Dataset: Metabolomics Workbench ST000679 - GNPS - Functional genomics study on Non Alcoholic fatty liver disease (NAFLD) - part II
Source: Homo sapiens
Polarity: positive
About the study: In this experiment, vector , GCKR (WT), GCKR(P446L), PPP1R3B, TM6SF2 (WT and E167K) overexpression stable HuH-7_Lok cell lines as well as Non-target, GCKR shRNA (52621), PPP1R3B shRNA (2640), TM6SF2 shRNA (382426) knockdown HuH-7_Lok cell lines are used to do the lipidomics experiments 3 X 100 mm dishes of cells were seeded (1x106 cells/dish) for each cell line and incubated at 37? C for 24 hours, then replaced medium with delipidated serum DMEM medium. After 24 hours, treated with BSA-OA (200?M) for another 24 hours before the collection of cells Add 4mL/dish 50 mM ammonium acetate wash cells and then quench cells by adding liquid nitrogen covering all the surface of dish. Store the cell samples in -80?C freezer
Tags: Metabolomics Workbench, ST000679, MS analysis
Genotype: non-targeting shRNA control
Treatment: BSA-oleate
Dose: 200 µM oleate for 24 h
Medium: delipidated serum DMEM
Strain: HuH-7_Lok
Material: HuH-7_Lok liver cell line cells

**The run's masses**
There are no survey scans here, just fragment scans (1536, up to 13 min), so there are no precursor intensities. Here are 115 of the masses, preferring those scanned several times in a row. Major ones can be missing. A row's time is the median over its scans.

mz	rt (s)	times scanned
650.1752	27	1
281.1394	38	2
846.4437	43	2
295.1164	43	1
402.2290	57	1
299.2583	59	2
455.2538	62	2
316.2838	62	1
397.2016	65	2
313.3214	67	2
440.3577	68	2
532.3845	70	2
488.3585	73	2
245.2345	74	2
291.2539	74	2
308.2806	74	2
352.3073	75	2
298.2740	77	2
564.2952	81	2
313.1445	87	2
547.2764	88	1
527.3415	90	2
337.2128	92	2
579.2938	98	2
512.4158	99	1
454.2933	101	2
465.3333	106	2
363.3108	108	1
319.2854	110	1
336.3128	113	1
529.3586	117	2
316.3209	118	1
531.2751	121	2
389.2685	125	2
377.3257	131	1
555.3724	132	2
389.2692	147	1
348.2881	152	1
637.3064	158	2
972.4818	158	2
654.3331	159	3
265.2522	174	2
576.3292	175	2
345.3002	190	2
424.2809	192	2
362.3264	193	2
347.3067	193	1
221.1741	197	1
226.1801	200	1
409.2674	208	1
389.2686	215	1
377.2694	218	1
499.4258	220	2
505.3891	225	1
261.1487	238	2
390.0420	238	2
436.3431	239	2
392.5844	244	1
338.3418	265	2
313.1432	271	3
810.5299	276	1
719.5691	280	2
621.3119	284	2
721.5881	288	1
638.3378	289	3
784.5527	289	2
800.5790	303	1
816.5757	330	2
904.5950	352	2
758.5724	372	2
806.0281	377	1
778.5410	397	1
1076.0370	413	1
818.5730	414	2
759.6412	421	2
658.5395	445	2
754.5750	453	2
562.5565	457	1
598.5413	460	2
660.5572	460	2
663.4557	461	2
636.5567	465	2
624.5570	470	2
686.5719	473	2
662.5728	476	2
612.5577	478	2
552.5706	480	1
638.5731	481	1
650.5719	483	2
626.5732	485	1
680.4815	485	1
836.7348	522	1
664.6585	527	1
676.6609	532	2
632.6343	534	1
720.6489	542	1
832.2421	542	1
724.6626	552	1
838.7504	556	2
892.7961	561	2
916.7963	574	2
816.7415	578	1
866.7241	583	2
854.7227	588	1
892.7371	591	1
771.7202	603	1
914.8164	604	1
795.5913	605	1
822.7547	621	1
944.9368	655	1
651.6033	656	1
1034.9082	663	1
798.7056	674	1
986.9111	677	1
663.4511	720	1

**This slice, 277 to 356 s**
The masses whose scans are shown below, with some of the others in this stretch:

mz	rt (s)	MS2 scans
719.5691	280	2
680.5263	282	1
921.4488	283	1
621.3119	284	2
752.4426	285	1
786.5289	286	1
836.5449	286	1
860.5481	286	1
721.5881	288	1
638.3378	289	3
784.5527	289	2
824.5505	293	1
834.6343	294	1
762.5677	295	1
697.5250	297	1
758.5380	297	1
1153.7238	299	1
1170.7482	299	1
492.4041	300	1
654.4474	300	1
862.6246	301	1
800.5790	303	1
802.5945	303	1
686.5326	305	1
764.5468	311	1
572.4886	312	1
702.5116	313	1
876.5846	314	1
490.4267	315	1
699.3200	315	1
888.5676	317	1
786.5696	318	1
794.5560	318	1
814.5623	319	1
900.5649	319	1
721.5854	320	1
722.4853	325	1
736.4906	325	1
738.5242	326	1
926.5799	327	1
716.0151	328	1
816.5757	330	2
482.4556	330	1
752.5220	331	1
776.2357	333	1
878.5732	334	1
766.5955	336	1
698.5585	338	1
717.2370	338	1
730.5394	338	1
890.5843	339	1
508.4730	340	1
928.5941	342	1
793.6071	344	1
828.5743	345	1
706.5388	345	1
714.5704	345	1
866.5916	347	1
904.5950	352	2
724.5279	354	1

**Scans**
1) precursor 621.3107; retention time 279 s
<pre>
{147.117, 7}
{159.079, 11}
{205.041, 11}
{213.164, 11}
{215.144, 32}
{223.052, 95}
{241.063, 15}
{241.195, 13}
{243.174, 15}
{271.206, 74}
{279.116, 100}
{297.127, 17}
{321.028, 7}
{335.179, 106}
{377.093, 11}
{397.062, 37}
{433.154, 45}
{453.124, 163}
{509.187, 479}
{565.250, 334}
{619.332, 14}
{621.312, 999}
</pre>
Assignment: Assigned product ions: 565.250 C29H43O7P2+, 509.187 C25H35O7P2+, 453.124 C21H27O7P2+. Likely formula C33H50O7P2 ([M+H]+, ion C33H51O7P2+). (p = 0.95) Likely class: Benzene and substituted derivatives.

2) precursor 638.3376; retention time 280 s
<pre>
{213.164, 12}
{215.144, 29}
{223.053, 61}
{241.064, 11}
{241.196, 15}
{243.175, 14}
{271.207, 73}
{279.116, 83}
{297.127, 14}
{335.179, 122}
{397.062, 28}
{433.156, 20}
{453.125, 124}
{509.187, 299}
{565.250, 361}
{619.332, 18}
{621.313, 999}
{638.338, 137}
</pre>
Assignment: Fragments: 621.313 C33H51O7P2+, 565.250 C29H43O7P2+, 509.187 C25H35O7P2+, 453.125 C21H27O7P2+. Tentative composition C33H54NO7P2+. (p = 0.59).
Candidates for C33H50O7P2 [M+NH4]+, with the chance of each: CC(C)(C)c1ccc(OP2OCC3(CO2)COP(=O)(Oc2ccc(C(C)(C)C)cc2C(C)(C)C)OC3)c(C(C)(C)C)c1 0.39 | not listed 0.61

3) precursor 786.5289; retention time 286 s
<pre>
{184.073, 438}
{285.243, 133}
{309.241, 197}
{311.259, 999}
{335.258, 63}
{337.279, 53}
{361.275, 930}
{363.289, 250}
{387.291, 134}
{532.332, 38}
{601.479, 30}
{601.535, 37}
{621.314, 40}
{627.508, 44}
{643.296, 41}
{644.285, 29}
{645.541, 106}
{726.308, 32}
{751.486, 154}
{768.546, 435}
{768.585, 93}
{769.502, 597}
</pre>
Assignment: Assigned ions: 361.275 C23H37O3+, 311.259 C19H35O3+. Composition C42H77NO10P+; not identified further. (p = 0.98) Likely class: Glycerophospholipids.

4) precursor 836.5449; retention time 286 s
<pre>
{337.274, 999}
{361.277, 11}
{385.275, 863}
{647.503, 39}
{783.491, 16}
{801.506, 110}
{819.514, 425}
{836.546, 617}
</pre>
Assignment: Fragment formulas: 819.514 C46H76O10P+, 801.506 C46H74O9P+, 385.275 C25H37O3+, 337.274 C21H37O3+. Likely formula C46H75O10P ([M+NH4]+, ion C46H79NO10P+). (p = 0.99) Likely class: Glycerophospholipids.

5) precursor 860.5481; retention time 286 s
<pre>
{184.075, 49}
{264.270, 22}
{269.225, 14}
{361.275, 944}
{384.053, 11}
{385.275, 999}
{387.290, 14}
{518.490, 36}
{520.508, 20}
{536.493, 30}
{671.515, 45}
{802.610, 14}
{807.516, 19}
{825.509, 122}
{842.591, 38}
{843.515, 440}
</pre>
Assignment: Assigned product ions: 843.515 C48H76O10P+, 825.509 C48H74O9P+, 385.275 C25H37O3+, 361.275 C23H37O3+. Tentative composition C48H79NO10P+.

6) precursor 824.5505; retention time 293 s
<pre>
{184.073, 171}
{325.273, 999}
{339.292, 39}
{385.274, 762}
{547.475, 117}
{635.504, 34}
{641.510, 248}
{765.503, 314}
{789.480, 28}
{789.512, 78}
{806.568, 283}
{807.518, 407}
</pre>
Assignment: Fragment formulas: 807.518 C45H76O10P+, 789.512 C45H74O9P+, 765.503 C43H74O9P+, 325.273 C20H37O3+, 184.073 C5H15NO4P+. Likely formula C45H78NO10P ([M+H]+, ion C45H79NO10P+). (p = 0.85) Likely class: Glycerophospholipids.

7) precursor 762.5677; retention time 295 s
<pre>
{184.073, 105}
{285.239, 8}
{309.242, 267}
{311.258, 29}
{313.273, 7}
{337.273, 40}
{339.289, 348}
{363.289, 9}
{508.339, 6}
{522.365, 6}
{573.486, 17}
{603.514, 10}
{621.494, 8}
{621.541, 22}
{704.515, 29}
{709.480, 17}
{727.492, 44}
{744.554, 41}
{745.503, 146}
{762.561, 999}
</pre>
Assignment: Fragments: 744.554 C41H79NO8P+, 339.289 C21H39O3+, 309.242 C19H33O3+, 184.073 C5H15NO4P+. Tentative composition C41H81NO9P+. (p = 0.66)

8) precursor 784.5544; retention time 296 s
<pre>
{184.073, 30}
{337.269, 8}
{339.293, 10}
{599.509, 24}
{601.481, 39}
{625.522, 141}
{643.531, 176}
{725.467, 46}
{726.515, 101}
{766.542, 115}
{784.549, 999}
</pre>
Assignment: Assigned ions: 643.531 C41H71O5+, 625.522 C41H69O4+. Tentative composition C43H79NO9P+. (p = 0.87) Likely class: Glycerophospholipids.

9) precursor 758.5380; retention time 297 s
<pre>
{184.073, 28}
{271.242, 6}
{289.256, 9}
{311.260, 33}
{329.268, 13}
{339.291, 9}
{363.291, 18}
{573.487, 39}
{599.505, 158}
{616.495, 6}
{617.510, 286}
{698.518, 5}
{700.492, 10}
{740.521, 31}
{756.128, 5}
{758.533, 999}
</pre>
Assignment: Assigned product ions: 740.521 C41H75NO8P+, 599.505 C39H67O4+, 573.487 C37H65O4+, 311.260 C19H35O3+. Likely formula C41H76NO9P ([M+H]+, ion C41H77NO9P+). (p = 0.86) Likely class: Glycerophospholipids.

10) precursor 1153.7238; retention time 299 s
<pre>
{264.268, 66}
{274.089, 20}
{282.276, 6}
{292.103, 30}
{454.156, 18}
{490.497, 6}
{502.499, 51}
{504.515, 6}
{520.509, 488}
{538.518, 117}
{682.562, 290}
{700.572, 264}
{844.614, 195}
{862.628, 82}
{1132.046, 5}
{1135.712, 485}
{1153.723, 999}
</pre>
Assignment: Peaks explained: 1135.712 C57H103N2O20+, 862.628 C46H88NO13+, 844.614 C46H86NO12+, 700.572 C40H78NO8+, 682.562 C40H76NO7+, 264.268 C18H34N+. Composition C57H105N2O21+; not identified further. (p = 0.97) Likely class: Sphingolipids.

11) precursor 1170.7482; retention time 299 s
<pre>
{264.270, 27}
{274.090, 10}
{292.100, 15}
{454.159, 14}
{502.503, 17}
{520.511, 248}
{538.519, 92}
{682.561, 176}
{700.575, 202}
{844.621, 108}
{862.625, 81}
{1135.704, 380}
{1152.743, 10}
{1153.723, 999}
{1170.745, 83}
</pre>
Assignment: Peaks explained: 1153.723 C57H105N2O21+, 1135.704 C57H103N2O20+, 700.575 C40H78NO8+. Likely formula C57H104N2O21 ([M+NH4]+, ion C57H108N3O21+). (p = 0.84). Likely class: Sphingolipids.
Candidates for C57H104N2O21 [M+NH4]+, with the chance of each: GM3 d18:1/16:0, CCCCCCCCCCCCCC=CC(O)C(COC1OC(CO)C(OC2OC(CO)C(O)C(OC3(C(=O)O)CC(O)C(NC(C)=O)C(C(O)C(O)CO)O3)C2O)C(O)C1O)NC(=O)CCCCCCCCCCCCCCC 0.43 | not listed 0.57

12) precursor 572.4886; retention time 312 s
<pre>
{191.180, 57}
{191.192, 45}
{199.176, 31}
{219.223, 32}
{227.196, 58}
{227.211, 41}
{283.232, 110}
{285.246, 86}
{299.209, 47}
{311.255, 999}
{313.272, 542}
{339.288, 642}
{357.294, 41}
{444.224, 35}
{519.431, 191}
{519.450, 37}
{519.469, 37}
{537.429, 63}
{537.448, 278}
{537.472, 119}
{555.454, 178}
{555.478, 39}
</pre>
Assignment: Composition C33H66NO6+; not identified further. (p = 0.91) Likely class: Glycerolipids.

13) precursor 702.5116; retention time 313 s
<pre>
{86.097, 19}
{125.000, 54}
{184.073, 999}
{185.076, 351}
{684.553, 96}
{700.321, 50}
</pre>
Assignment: Likely the lipid PC 30:2 (C38H72NO8P, [M+H]+). This scan alone may not settle the call. (p = 0.75)

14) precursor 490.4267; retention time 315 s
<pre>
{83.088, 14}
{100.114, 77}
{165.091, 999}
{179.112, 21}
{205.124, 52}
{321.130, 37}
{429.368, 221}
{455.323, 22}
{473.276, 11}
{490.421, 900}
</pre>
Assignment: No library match. Ranked ion formulas (unconfirmed): C31H56NO3+ 0.43.

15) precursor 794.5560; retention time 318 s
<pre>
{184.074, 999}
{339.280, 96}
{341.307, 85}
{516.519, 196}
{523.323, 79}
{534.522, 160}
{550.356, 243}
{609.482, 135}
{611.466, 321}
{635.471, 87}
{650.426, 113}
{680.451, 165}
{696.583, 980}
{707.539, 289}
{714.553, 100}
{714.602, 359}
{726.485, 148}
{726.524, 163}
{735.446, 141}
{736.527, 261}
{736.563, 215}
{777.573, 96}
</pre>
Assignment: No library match. No confident formula. Neutral losses: SO3 to 714.602, H3PO4 to 696.583.

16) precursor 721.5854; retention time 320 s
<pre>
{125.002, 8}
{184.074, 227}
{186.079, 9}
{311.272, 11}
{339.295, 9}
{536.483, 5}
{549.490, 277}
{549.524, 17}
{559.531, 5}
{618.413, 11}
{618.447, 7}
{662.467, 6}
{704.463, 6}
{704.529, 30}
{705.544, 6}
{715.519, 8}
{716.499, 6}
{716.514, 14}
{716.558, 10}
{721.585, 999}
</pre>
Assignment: Assigned product ions: 549.524 C36H69O3+, 311.272 C23H35+, 184.074 C5H15NO4P+. A weak lead: PC O-31:1, C39H78NO7P, [M+NH4]+. (p = 0.51)

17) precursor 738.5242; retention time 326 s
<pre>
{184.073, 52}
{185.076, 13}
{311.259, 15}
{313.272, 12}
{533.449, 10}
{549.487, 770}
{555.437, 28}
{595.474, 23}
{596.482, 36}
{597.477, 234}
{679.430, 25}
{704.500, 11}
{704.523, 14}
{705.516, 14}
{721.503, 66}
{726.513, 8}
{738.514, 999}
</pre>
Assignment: Assigned product ions: 721.503 C38H74O10P+, 597.477 C35H65O7+, 596.482 C35H67NO4P+, 549.487 C35H65O4+. PG 32:1, C38H73O10P, [M+NH4]+; phosphatidylglycerol (or its isomer BMP) by its class-specific fragments.

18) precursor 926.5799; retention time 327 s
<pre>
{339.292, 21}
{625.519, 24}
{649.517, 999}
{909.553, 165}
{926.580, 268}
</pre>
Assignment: Likely formula C49H81O13P ([M+NH4]+, ion C49H85NO13P+). (p = 0.87) Likely class: Glycerophospholipids.

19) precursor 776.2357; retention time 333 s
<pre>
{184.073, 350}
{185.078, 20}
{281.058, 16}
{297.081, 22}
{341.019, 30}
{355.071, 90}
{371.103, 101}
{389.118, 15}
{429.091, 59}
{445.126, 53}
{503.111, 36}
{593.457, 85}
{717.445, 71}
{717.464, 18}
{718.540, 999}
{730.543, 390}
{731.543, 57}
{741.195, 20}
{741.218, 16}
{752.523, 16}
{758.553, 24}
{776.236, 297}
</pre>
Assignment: Reads as siloxane background ion. This scan alone may not settle the call. (p = 0.93)

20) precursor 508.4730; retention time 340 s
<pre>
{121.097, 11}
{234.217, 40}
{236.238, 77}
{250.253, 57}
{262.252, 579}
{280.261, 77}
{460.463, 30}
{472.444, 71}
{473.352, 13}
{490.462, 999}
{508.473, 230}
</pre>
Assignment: Fragments: 490.462 C32H60NO2+, 262.252 C18H32N+, 236.238 C16H30N+. A weak lead: Cer 32:2;O2, C32H61NO3, [M+H]+. (p = 0.67)

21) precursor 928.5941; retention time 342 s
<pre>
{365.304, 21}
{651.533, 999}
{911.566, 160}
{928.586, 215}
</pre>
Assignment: A weak lead: PI 40:6, C49H83O13P, [M+NH4]+. (p = 0.58)

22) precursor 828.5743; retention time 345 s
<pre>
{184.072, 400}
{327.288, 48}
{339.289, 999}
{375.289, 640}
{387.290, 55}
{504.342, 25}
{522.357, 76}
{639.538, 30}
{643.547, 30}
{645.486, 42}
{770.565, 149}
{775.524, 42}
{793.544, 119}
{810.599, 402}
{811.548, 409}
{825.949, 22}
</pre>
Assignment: Fragments: 811.548 C45H80O10P+, 375.289 C24H39O3+, 339.289 C21H39O3+. A weak lead: PS 39:3, C45H82NO10P, [M+H]+. (p = 0.61)

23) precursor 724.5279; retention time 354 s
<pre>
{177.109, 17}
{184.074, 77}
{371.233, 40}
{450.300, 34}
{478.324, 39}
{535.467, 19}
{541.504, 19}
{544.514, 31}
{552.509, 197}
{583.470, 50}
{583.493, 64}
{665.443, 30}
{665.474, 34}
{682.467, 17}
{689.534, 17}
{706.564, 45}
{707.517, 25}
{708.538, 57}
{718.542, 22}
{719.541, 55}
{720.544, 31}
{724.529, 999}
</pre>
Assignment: Fragments: 450.300 C22H45NO6P+, 371.233 C20H36O4P+, 184.074 C5H15NO4P+. Tentative composition C41H75NO7P+.

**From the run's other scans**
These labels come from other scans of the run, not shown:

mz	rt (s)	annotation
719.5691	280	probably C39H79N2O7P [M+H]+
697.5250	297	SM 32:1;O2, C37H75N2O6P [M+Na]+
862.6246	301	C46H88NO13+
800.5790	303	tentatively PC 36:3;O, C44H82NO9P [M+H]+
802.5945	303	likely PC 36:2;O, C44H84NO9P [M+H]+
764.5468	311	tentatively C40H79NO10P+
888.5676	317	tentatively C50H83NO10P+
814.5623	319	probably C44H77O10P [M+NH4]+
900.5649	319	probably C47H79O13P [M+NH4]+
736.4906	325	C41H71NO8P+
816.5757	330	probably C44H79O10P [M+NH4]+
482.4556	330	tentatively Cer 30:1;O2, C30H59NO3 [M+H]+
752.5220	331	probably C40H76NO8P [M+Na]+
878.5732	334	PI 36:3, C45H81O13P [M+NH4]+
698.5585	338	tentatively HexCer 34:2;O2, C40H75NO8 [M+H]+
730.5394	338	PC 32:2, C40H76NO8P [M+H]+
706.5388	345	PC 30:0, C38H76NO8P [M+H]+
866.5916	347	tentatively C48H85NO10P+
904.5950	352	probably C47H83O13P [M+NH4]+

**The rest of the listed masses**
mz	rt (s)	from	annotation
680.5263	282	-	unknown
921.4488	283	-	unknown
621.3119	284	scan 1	probably C33H50O7P2 [M+H]+
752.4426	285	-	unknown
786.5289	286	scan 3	C42H77NO10P+
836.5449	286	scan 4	probably C46H75O10P [M+NH4]+
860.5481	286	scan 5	tentatively C48H79NO10P+
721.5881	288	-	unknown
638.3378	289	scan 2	tentatively C33H54NO7P2+
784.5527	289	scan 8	tentatively C43H79NO9P+
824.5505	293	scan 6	probably C45H78NO10P [M+H]+
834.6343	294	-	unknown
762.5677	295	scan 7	tentatively C41H81NO9P+
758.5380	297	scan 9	probably C41H76NO9P [M+H]+
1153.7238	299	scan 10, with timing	probably [M+H]+ of the molecule that gives 1170.7482 (C57H104N2O21)
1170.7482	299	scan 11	probably C57H104N2O21 [M+NH4]+
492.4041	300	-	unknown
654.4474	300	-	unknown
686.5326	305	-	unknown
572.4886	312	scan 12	C33H66NO6+
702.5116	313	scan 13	likely PC 30:2, C38H72NO8P [M+H]+
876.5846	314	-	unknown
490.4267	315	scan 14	unknown
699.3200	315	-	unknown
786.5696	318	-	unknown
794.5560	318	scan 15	unknown
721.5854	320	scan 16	tentatively PC O-31:1, C39H78NO7P [M+NH4]+
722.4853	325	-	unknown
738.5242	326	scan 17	PG 32:1 or its isomer BMP, C38H73O10P [M+NH4]+
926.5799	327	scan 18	probably C49H81O13P [M+NH4]+
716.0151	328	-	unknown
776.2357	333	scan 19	probably a siloxane background ion
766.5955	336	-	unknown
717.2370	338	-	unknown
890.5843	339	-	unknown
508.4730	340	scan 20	tentatively Cer 32:2;O2, C32H61NO3 [M+H]+
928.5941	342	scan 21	tentatively PI 40:6, C49H83O13P [M+NH4]+
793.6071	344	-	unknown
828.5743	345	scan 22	tentatively PS 39:3, C45H82NO10P [M+H]+
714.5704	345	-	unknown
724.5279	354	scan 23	tentatively C41H75NO7P+

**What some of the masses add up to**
- At 299 s, 2 masses probably come from one molecule, C57H104N2O21: 1170.7482 [M+NH4]+ and 1153.7238 [M+H]+.